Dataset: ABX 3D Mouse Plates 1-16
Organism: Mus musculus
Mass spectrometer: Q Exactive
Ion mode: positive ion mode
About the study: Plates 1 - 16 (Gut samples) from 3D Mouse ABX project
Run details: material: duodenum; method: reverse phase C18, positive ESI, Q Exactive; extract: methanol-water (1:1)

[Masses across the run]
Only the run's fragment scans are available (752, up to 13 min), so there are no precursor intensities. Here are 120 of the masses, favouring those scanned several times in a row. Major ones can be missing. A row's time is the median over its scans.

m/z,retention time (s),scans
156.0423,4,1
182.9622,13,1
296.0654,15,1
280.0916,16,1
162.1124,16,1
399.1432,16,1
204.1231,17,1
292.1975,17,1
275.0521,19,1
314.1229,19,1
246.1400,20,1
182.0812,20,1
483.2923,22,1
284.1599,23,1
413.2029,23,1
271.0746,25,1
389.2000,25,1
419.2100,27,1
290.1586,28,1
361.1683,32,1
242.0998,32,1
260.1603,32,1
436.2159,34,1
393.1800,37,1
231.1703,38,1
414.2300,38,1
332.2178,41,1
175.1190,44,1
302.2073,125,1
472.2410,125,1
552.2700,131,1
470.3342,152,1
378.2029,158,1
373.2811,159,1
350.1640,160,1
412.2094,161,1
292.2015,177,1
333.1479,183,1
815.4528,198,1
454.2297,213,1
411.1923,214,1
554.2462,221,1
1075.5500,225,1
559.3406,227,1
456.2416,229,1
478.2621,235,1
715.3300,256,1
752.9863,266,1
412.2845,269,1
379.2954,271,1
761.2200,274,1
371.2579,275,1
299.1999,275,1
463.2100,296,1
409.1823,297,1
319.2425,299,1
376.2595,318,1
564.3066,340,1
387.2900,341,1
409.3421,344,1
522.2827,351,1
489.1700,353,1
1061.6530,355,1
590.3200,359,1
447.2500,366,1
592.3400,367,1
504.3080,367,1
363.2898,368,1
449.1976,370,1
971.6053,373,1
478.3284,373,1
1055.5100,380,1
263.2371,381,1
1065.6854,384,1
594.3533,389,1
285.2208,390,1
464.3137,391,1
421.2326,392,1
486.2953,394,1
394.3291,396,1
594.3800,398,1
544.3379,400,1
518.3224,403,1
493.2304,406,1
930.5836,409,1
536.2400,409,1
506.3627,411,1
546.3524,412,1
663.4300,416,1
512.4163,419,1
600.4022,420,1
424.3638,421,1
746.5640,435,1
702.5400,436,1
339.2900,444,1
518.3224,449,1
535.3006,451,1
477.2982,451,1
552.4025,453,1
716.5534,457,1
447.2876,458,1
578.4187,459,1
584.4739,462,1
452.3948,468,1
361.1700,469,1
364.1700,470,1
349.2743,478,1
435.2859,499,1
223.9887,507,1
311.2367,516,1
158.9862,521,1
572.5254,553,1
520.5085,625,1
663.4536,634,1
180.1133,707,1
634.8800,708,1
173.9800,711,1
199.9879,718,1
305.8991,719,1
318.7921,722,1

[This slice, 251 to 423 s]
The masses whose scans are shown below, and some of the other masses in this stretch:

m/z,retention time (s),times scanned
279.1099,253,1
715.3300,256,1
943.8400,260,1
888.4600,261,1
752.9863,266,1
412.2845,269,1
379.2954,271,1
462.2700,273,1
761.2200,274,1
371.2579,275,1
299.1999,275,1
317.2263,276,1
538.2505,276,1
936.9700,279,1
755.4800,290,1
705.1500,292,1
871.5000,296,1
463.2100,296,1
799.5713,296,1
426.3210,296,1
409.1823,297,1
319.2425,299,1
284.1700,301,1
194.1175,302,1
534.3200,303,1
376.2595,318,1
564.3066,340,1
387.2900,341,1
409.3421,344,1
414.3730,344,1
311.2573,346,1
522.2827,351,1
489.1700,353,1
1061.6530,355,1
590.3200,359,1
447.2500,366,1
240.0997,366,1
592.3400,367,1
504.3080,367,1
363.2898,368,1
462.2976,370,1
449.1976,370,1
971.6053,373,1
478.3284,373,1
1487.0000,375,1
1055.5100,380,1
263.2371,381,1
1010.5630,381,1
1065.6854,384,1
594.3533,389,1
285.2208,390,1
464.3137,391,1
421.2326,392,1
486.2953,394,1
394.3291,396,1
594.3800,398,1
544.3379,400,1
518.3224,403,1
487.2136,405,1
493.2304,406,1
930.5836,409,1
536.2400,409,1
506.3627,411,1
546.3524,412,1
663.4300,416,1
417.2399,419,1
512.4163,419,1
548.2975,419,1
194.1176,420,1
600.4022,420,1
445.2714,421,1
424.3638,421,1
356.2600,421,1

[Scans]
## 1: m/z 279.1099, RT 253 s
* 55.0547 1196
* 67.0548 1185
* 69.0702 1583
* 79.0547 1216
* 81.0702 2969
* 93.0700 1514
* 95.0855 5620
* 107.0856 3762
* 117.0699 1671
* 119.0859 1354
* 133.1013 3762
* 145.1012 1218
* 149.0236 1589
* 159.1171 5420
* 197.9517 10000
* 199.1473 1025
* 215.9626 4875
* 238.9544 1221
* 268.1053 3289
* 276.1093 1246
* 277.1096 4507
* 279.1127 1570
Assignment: By mass alone: 159.1171 C12H15+, 145.1012 C11H13+, 133.1013 C10H13+, 119.0859 C9H11+, 117.0699 C9H9+, 107.0856 C8H11+, 95.0855 C7H11+, 93.0700 C7H9+, 81.0702 C6H9+, 79.0547 C6H7+, 69.0702 C5H9+, 67.0548 C5H7+, 55.0547 C4H7+. No formula scored well. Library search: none.

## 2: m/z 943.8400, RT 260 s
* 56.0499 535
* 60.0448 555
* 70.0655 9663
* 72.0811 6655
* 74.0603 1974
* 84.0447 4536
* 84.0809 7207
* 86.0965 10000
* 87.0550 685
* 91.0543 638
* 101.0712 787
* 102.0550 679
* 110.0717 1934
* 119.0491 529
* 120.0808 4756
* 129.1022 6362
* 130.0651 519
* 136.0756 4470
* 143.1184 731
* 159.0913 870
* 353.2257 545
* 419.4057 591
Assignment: By mass alone: 159.0913 C10H11N2+, 143.1184 C7H15N2O+, 130.0651 C9H8N+, 129.1022 C6H13N2O+, 120.0808 C8H10N+, 102.0550 C4H8NO2+, 101.0712 C4H9N2O+, 91.0543 C7H7+, 87.0550 C3H7N2O+, 86.0965 C5H12N+, 84.0809 C5H10N+, 84.0447 C4H6NO+, 74.0603 C3H8NO+, 72.0811 C4H10N+, 70.0655 C4H8N+, 60.0448 C2H6NO+, 56.0499 C3H6N+. Possible markers: 120.0808 (phenylalanine immonium), 86.0965 (leucine or isoleucine immonium), 84.0809 (lysine or pipecolate immonium). No formula scored well. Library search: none.

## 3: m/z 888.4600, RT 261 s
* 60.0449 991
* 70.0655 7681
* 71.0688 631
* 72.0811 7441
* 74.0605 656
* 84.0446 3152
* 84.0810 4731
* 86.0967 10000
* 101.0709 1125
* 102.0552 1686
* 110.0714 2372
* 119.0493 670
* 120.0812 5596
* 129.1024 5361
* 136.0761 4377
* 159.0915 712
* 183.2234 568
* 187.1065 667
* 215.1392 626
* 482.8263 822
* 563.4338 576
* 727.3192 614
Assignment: By mass alone: 159.0915 C10H11N2+, 136.0761 C8H10NO+, 129.1024 C6H13N2O+, 120.0812 C8H10N+, 110.0714 C5H8N3+, 102.0552 C4H8NO2+, 101.0709 C4H9N2O+, 86.0967 C5H12N+, 84.0810 C5H10N+, 84.0446 C4H6NO+, 74.0605 C3H8NO+, 72.0811 C4H10N+, 70.0655 C4H8N+, 60.0449 C2H6NO+. Possible markers: 136.0761 (tyrosine immonium), 120.0812 (phenylalanine immonium), 110.0714 (histidine immonium). No formula scored well. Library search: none.

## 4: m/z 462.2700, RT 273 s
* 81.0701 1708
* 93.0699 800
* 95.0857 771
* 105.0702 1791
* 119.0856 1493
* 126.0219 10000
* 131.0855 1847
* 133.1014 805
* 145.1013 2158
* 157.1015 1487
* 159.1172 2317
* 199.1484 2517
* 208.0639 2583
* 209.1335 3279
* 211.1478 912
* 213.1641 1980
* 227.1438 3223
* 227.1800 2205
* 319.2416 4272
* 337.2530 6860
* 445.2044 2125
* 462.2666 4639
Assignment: Tentative composition C26H40NO4S+.
Fragment ions: 81.0701: C6H9+ | 93.0699: C7H9+ | 95.0857: C7H11+ | 105.0702: C8H9+ | 119.0856: C9H11+ | 126.0219: C2H8NO3S+ | 131.0855: C10H11+ | 133.1014: C10H13+ | 145.1013: C11H13+ | 157.1015: C12H13+ | 159.1172: C12H15+ | 199.1484: C15H19+ | 208.0639: C7H14NO4S+ | 209.1335: C16H17+ | 211.1478: C16H19+ | 213.1641: C16H21+ | 227.1438: C16H19O+ | 227.1800: C17H23+ | 319.2416: C24H31+ | 337.2530: C24H33O+ | 462.2666: C26H40NO4S+ precursor

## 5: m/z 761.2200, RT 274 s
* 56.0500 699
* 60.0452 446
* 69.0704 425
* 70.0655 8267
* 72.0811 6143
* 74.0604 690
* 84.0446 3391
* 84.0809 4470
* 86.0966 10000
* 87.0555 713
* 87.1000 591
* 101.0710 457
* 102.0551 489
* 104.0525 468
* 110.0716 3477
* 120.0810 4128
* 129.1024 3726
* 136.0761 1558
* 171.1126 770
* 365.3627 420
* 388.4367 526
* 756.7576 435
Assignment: By mass alone: 136.0761 C8H10NO+, 129.1024 C6H13N2O+, 120.0810 C8H10N+, 110.0716 C5H8N3+, 87.0555 C3H7N2O+, 86.0966 C5H12N+, 84.0809 C5H10N+, 84.0446 C4H6NO+, 74.0604 C3H8NO+, 72.0811 C4H10N+, 70.0655 C4H8N+, 56.0500 C3H6N+. Possible markers: 136.0761 (tyrosine immonium), 120.0810 (phenylalanine immonium), 110.0716 (histidine immonium). No formula scored well. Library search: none.

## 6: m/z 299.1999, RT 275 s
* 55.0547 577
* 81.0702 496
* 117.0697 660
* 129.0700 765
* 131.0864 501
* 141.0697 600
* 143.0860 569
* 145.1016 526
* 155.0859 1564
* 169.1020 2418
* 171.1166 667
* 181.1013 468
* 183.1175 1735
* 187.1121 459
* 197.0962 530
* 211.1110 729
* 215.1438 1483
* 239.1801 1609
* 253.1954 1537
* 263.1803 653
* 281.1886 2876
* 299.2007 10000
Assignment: The ion is C20H27O2+.
Fragment ions: 55.0547: C4H7+ | 81.0702: C6H9+ | 117.0697: C9H9+ | 129.0700: C10H9+ | 131.0864: C10H11+ | 141.0697: C11H9+ | 143.0860: C11H11+ | 145.1016: C11H13+ | 155.0859: C12H11+ | 169.1020: C13H13+ | 171.1166: C13H15+ | 181.1013: C14H13+ | 183.1175: C14H15+ | 187.1121: C13H15O+ | 197.0962: C14H13O+ | 215.1438: C15H19O+ (loss of C5H8O) | 239.1801: C18H23+ (loss of C2H4O2) | 253.1954: C19H25+ (loss of CH2O2) | 263.1803: C20H23+ (loss of 2 H2O) | 299.2007: C20H27O2+ precursor

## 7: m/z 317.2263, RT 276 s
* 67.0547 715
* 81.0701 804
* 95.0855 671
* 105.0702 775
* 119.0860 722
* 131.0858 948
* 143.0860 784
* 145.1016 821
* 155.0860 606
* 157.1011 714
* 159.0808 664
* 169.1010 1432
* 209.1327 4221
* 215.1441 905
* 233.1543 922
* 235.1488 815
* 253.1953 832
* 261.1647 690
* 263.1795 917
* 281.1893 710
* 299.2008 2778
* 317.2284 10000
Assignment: Likely calcium adduct ion: CaC18H33N2+.

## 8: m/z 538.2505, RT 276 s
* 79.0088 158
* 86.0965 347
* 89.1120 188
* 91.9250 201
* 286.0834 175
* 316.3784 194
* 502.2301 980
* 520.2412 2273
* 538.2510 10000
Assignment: Precursor loses H2O to 520.2412, 2 H2O to 502.2301. Formula candidates: C23H40NO13+, score 0.83. The first would be C23H39NO13 as [M+H]+. If C23H40NO13+: fragment formulas: 520.2412 C23H38NO12+, 502.2301 C23H36NO11+, 86.0965 C5H12N+. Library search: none.

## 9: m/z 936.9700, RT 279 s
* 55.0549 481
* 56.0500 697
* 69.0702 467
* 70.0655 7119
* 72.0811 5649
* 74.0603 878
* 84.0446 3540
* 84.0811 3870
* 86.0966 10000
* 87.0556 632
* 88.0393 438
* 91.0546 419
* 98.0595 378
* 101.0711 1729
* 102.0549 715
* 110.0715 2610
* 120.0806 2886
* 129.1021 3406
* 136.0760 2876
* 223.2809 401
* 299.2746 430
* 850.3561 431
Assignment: By mass alone: 136.0760 C8H10NO+, 120.0806 C8H10N+, 110.0715 C5H8N3+, 102.0549 C4H8NO2+, 101.0711 C4H9N2O+, 87.0556 C3H7N2O+, 86.0966 C5H12N+, 84.0811 C5H10N+, 84.0446 C4H6NO+, 74.0603 C3H8NO+, 72.0811 C4H10N+, 70.0655 C4H8N+, 56.0500 C3H6N+. Possible markers: 136.0760 (tyrosine immonium), 120.0806 (phenylalanine immonium), 110.0715 (histidine immonium). No formula scored well. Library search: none.

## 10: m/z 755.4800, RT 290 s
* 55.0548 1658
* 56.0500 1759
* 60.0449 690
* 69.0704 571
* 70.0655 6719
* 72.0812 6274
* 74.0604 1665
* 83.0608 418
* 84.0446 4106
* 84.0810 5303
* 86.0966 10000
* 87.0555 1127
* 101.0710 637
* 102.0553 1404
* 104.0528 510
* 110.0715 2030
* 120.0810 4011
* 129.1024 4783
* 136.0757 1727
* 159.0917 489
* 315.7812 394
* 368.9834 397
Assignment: By mass alone: 136.0757 C8H10NO+, 129.1024 C6H13N2O+, 120.0810 C8H10N+, 110.0715 C5H8N3+, 102.0553 C4H8NO2+, 101.0710 C4H9N2O+, 87.0555 C3H7N2O+, 86.0966 C5H12N+, 84.0810 C5H10N+, 84.0446 C4H6NO+, 74.0604 C3H8NO+, 72.0812 C4H10N+, 70.0655 C4H8N+, 69.0704 C5H9+, 60.0449 C2H6NO+, 56.0500 C3H6N+, 55.0548 C4H7+. Possible markers: 136.0757 (tyrosine immonium), 120.0810 (phenylalanine immonium), 110.0715 (histidine immonium). Formula candidates: C38H67N4O11+, score 0.15. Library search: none.

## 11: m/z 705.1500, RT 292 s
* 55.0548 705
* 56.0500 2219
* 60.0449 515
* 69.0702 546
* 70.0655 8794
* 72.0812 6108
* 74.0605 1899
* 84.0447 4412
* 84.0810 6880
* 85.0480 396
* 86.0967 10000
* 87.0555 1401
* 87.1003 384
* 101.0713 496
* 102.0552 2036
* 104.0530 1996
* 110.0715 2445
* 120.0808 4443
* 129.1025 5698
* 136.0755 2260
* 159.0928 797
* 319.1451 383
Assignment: Formula C27H30F2N4O14S ([M+H]+), rings plus double bonds: 14. No structure assigned.
Fragment ions: 55.0548: C4H7+ | 56.0500: C3H6N+ | 60.0449: C2H6NO+ | 69.0702: C5H9+ | 70.0655: C4H8N+ | 72.0812: C4H10N+ | 74.0605: C3H8NO+ | 84.0447: C4H6NO+ | 84.0810: C5H10N+ | 86.0967: C5H12N+ | 87.0555: C3H7N2O+ | 101.0713: C4H9N2O+ | 102.0552: C4H8NO2+ | 104.0530: C4H10NS+ | 110.0715: C5H8N3+ | 120.0808: C8H10N+ | 129.1025: C6H13N2O+ | 136.0755: C8H10NO+

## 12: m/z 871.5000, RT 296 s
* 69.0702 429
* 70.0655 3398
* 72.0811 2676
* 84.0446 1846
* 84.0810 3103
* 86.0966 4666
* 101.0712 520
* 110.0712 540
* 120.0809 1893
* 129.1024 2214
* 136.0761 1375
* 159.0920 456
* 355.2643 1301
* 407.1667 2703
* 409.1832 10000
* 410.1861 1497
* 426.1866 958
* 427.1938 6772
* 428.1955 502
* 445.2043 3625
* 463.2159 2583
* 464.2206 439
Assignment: By mass alone: 136.0761 C8H10NO+, 129.1024 C6H13N2O+, 120.0809 C8H10N+, 110.0712 C5H8N3+, 101.0712 C4H9N2O+, 86.0966 C5H12N+, 84.0810 C5H10N+, 84.0446 C4H6NO+, 72.0811 C4H10N+, 70.0655 C4H8N+. Possible markers: 120.0809 (phenylalanine immonium), 86.0966 (leucine or isoleucine immonium), 84.0810 (lysine or pipecolate immonium). No formula scored well. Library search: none.

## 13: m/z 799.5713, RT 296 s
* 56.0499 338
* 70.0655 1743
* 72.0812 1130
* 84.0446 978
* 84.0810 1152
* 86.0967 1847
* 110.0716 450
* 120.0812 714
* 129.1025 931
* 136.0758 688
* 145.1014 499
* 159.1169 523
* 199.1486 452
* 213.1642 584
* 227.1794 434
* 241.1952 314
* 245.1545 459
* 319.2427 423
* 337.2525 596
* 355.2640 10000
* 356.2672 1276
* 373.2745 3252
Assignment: By mass alone: 159.1169 C12H15+, 136.0758 C8H10NO+, 129.1025 C6H13N2O+, 120.0812 C8H10N+, 86.0967 C5H12N+, 84.0810 C5H10N+, 84.0446 C4H6NO+, 72.0812 C4H10N+, 70.0655 C4H8N+. Possible markers: 86.0967 (leucine or isoleucine immonium), 70.0655 (proline immonium). No formula scored well. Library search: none.

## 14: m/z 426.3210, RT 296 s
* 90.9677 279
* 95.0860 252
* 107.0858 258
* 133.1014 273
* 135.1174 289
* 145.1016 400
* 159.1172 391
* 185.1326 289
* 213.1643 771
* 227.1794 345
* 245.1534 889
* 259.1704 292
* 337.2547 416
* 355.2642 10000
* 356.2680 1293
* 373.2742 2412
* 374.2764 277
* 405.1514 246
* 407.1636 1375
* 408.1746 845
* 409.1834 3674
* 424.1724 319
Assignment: Likely cholic acid, CC(CCC(=O)O)C1CCC2C3C(O)CC4CC(O)CCC4(C)C3CC(O)C12C or a close isomer (C24H40O5, [M+NH4]+). Class: Steroids and steroid derivatives.
Ranked candidates for C24H40O5 [M+NH4]+: cholic acid, CC(CCC(=O)O)C1CCC2C3C(O)CC4CC(O)CCC4(C)C3CC(O)C12C (0.38) | 6a,12a-Dihydroxylithocholic acid, CC(CCC(=O)O)C1CCC2C3CC(O)C4CC(O)CCC4(C)C3CC(O)C12C (0.05) | avicholic acid, CC(CCC(=O)O)C1C(O)CC2C3C(O)CC4CC(O)CCC4(C)C3CCC21C (0.04) | other (0.53)
Fragment ions: 213.1643: C16H21+ | 355.2642: C24H35O2+ | 373.2742: C24H37O3+ (loss of 2 H2O + NH3)

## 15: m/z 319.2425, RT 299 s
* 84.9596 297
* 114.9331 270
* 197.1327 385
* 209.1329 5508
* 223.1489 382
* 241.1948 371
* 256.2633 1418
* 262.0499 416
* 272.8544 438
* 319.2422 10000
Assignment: Tentative composition C24H31+. A better scan would help confirm this.
Fragment ions: 197.1327: C15H17+ | 209.1329: C16H17+ | 223.1489: C17H19+ (loss of C7H12) | 241.1948: C18H25+ (loss of C6H6) | 319.2422: C24H31+ precursor

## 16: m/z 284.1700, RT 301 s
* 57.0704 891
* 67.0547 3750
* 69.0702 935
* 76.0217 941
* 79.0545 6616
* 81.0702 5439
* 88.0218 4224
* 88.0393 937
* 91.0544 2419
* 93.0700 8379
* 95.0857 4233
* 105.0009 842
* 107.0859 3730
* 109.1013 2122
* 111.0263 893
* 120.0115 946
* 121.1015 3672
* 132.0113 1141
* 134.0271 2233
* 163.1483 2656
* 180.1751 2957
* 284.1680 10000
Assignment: Tentative composition C15H26NO2S+.
Fragment ions: 57.0704: C4H9+ | 67.0547: C5H7+ | 69.0702: C5H9+ | 76.0217: C2H6NS+ | 79.0545: C6H7+ | 81.0702: C6H9+ | 88.0218: C3H6NS+ | 88.0393: C3H6NO2+ | 91.0544: C7H7+ | 93.0700: C7H9+ | 95.0857: C7H11+ | 105.0009: C3H5O2S+ | 107.0859: C8H11+ | 109.1013: C8H13+ | 111.0263: C6H7S+ | 120.0115: C3H6NO2S+ | 121.1015: C9H13+ | 132.0113: C4H6NO2S+ | 134.0271: C4H8NO2S+ | 163.1483: C12H19+ | 180.1751: C12H22N+ | 284.1680: C15H26NO2S+ precursor

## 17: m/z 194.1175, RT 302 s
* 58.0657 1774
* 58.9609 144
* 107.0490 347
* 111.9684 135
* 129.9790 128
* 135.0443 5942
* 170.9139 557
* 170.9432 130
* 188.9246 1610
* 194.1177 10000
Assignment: [M]+ of C11H16NO2; a weak lead is (4-carboxyphenyl)methyl-trimethylazanium, C[N+](C)(C)Cc1ccc(C(=O)O)cc1 or something close to it. Class: Benzene and substituted derivatives.
Ranked candidates for C11H16NO2 [M]+: (4-carboxyphenyl)methyl-trimethylazanium, C[N+](C)(C)Cc1ccc(C(=O)O)cc1 (0.39) | (3-carboxyphenyl)methyl-trimethylazanium, C[N+](C)(C)Cc1cccc(C(=O)O)c1 (0.03) | other (0.58)
Fragment ions: 58.0657: C3H8N+ | 107.0490: C7H7O+ (loss of C4H9NO) | 135.0443: C8H7O2+ (loss of C3H9N) | 194.1177: C11H16NO2+ precursor

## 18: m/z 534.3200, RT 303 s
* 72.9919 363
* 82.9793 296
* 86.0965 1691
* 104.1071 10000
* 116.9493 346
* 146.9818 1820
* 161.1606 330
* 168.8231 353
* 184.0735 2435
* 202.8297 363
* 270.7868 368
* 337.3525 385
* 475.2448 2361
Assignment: Tentatively the lipid LPC 16:0;O (C24H50NO8P, [M+Na]+).
Fragment ions: 86.0965: C5H12N+ | 104.1071: C5H14NO+ | 146.9818: C2H5NaO4P+ | 475.2448: C21H41NaO8P+ (loss of C3H9N)

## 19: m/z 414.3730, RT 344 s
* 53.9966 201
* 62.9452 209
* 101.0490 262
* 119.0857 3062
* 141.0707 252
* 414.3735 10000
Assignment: The ion is C28H48NO+.
Fragment ions: 53.9966: C2NO+ | 119.0857: C9H11+ | 141.0707: C11H9+ | 414.3735: C28H48NO+ precursor

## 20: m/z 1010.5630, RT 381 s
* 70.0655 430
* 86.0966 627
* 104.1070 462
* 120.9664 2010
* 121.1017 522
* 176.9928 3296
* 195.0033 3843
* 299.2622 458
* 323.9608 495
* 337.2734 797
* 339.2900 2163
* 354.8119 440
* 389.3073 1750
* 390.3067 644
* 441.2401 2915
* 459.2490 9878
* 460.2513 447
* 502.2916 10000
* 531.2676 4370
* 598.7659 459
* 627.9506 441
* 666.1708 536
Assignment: By mass alone: 121.1017 C9H13+, 86.0966 C5H12N+. No formula scored well. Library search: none.

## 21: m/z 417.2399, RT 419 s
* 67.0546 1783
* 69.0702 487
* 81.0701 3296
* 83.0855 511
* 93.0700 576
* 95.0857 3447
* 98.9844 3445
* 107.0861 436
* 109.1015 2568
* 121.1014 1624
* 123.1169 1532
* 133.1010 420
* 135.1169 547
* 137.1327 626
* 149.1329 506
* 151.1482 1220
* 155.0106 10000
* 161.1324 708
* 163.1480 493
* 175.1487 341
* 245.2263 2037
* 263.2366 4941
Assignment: Tentative composition C21H38O6P+.
Ranked candidates for C21H37O6P [M+H]+: CPA(18:2(9Z,12Z)/0:0), CCCCCC=CCC=CCCCCCCCC(=O)OCC1COP(=O)(O)O1 (0.43) | other (0.57)
Fragment ions: 67.0546: C5H7+ | 69.0702: C5H9+ | 81.0701: C6H9+ | 83.0855: C6H11+ | 93.0700: C7H9+ | 95.0857: C7H11+ | 98.9844: H4O4P+ | 107.0861: C8H11+ | 109.1015: C8H13+ | 121.1014: C9H13+ | 123.1169: C9H15+ | 133.1010: C10H13+ | 135.1169: C10H15+ | 137.1327: C10H17+ | 149.1329: C11H17+ | 151.1482: C11H19+ | 155.0106: C3H8O5P+ | 161.1324: C12H17+ | 163.1480: C12H19+ | 245.2263: C18H29+ | 263.2366: C18H31O+

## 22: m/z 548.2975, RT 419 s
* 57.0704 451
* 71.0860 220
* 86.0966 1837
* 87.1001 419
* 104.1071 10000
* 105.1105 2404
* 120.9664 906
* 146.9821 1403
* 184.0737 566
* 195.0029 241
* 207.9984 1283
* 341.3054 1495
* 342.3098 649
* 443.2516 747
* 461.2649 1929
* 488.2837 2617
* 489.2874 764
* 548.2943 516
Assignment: Tentatively the lipid LPS 18:0 (C24H48NO9P, [M+Na]+).
Fragment ions: 57.0704: C4H9+ | 86.0966: C5H12N+ | 104.1071: C5H14NO+ | 146.9821: C2H5NaO4P+ | 207.9984: C3H8NNaO6P+ | 341.3054: C21H41O3+ | 548.2943: C24H48NNaO9P+ precursor

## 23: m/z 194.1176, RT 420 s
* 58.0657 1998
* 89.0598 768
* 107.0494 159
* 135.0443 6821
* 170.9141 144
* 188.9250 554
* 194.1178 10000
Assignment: [M]+ of C11H16NO2; best candidate, uncertain: (4-carboxyphenyl)methyl-trimethylazanium, C[N+](C)(C)Cc1ccc(C(=O)O)cc1.
Ranked candidates for C11H16NO2 [M]+: (4-carboxyphenyl)methyl-trimethylazanium, C[N+](C)(C)Cc1ccc(C(=O)O)cc1 (0.56) | (3-carboxyphenyl)methyl-trimethylazanium, C[N+](C)(C)Cc1cccc(C(=O)O)c1 (0.06) | other (0.38)
Fragment ions: 58.0657: C3H8N+ | 135.0443: C8H7O2+ (loss of C3H9N) | 194.1178: C11H16NO2+ precursor

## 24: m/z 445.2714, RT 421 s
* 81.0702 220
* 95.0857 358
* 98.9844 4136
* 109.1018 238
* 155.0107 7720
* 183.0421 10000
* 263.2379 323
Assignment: Tentative composition C25H42KO4+. Another ion of the same compound would help confirm this.
Fragment ions: 98.9844: C2H4KO2+ | 155.0107: C5H8KO3+ | 183.0421: C7H12KO3+

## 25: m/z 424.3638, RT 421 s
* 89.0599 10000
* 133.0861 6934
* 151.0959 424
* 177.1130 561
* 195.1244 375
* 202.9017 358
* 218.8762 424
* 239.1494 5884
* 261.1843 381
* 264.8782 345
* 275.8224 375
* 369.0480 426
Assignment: Likely Laureth-5, CCCCCCCCCCCCOCCOCCOCCOCCOCCO or a close isomer (C22H46O6, [M+NH4]+). Class: Organooxygen compounds.
Ranked candidates for C22H46O6 [M+NH4]+: Laureth-5, CCCCCCCCCCCCOCCOCCOCCOCCOCCO (0.48) | CCCCCCCCCCC(C)OCCOCCOCCOCCOCCO (0.17) | CCCCCCCCCC(CC)OCCOCCOCCOCCOCCO (0.09) | CCCCCCCC(CCCC)OCCOCCOCCOCCOCCO (0.04) | other (0.22)
Fragment ions: 151.0959: C6H15O4+ | 239.1494: C10H23O6+

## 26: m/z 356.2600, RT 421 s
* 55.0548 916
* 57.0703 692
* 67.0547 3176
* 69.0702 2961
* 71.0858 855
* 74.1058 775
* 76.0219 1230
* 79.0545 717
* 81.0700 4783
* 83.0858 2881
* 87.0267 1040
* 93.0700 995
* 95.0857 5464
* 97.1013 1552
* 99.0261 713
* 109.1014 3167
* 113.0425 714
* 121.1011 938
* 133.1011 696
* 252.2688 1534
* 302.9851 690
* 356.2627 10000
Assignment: Tentative composition C20H38NO2S+.
Ranked candidates for C20H37NO2S [M+H]+: CCCCCCCCC=CCCCCCCC1NC(C(=O)O)CS1 (in silico) (0.20) | other (0.80)
Fragment ions: 55.0548: C4H7+ | 57.0703: C4H9+ | 67.0547: C5H7+ | 69.0702: C5H9+ | 71.0858: C5H11+ | 76.0219: C2H6NS+ | 79.0545: C6H7+ | 81.0700: C6H9+ | 83.0858: C6H11+ | 87.0267: C4H7S+ | 93.0700: C7H9+ | 95.0857: C7H11+ | 97.1013: C7H13+ | 99.0261: C5H7S+ | 109.1014: C8H13+ | 113.0425: C6H9S+ | 121.1011: C9H13+ | 133.1011: C10H13+ | 252.2688: C17H34N+ | 356.2627: C20H38NO2S+ precursor

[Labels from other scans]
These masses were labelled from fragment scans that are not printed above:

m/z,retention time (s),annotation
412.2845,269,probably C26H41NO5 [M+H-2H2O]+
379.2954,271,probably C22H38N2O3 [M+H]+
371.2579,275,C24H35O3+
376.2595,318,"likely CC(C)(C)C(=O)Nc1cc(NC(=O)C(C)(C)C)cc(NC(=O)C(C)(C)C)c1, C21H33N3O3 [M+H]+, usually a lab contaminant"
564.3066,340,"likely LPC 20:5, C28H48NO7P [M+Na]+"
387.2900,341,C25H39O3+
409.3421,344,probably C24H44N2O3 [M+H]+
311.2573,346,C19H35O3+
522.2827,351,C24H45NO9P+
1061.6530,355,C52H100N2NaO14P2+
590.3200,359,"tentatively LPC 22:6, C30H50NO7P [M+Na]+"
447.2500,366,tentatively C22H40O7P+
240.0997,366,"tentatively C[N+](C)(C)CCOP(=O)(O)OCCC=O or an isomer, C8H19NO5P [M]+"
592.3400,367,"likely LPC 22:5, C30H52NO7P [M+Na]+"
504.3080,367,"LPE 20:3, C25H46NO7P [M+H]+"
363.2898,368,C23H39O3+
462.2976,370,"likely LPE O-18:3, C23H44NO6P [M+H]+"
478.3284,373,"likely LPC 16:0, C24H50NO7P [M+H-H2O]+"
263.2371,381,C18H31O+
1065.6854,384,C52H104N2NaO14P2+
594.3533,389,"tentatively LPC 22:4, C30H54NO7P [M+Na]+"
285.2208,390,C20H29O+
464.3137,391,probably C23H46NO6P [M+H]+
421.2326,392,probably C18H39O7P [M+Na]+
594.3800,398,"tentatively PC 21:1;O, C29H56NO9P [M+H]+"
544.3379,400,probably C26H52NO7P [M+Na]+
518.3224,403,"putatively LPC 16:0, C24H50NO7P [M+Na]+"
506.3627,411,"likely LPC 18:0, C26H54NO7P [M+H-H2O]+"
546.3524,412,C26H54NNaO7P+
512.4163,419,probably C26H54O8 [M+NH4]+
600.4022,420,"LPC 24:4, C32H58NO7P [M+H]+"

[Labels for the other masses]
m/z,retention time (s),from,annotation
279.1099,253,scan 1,unassigned
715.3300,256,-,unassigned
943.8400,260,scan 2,unassigned
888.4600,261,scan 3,unassigned
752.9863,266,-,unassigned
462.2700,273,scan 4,tentatively C26H40NO4S+
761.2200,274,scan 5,unassigned
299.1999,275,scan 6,C20H27O2+
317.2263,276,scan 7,probably a calcium adduct ion
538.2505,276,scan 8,unassigned
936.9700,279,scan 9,unassigned
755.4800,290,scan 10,unassigned
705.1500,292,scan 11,probably C27H30F2N4O14S [M+H]+
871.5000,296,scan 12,unassigned
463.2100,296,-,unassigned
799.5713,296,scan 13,unassigned
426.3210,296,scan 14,"likely cholic acid or an isomer, C24H40O5 [M+NH4]+"
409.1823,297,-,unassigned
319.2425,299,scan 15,tentatively C24H31+
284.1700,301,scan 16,tentatively C15H26NO2S+
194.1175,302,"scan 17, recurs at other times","tentatively (4-carboxyphenyl)methyl-trimethylazanium or an isomer, C11H16NO2 [M]+, usually a lab contaminant (perhaps background, or a peak's tail)"
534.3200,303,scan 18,"tentatively LPC 16:0;O, C24H50NO8P [M+Na]+"
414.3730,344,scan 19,C28H48NO+
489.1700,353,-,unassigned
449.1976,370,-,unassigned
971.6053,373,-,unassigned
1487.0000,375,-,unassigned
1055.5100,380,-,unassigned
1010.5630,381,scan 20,unassigned
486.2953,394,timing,probably [M+Na]+ of the molecule that gives 464.3137 (C23H46NO6P)
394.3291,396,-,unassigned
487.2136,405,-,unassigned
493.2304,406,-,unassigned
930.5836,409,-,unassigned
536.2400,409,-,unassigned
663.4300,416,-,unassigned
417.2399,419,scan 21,tentatively C21H38O6P+
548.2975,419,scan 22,"tentatively LPS 18:0, C24H48NO9P [M+Na]+"
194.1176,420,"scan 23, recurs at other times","tentatively (4-carboxyphenyl)methyl-trimethylazanium, C11H16NO2 [M]+, usually a lab contaminant (perhaps background, or a peak's tail)"
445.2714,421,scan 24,tentatively C25H42KO4+
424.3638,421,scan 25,"likely Laureth-5 or an isomer, C22H46O6 [M+NH4]+, usually a lab contaminant"
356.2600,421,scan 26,tentatively C20H38NO2S+

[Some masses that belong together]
- At 391 s, 2 masses probably come from one molecule, C23H46NO6P: 464.3137 [M+H]+ and 486.2953 [M+Na]+.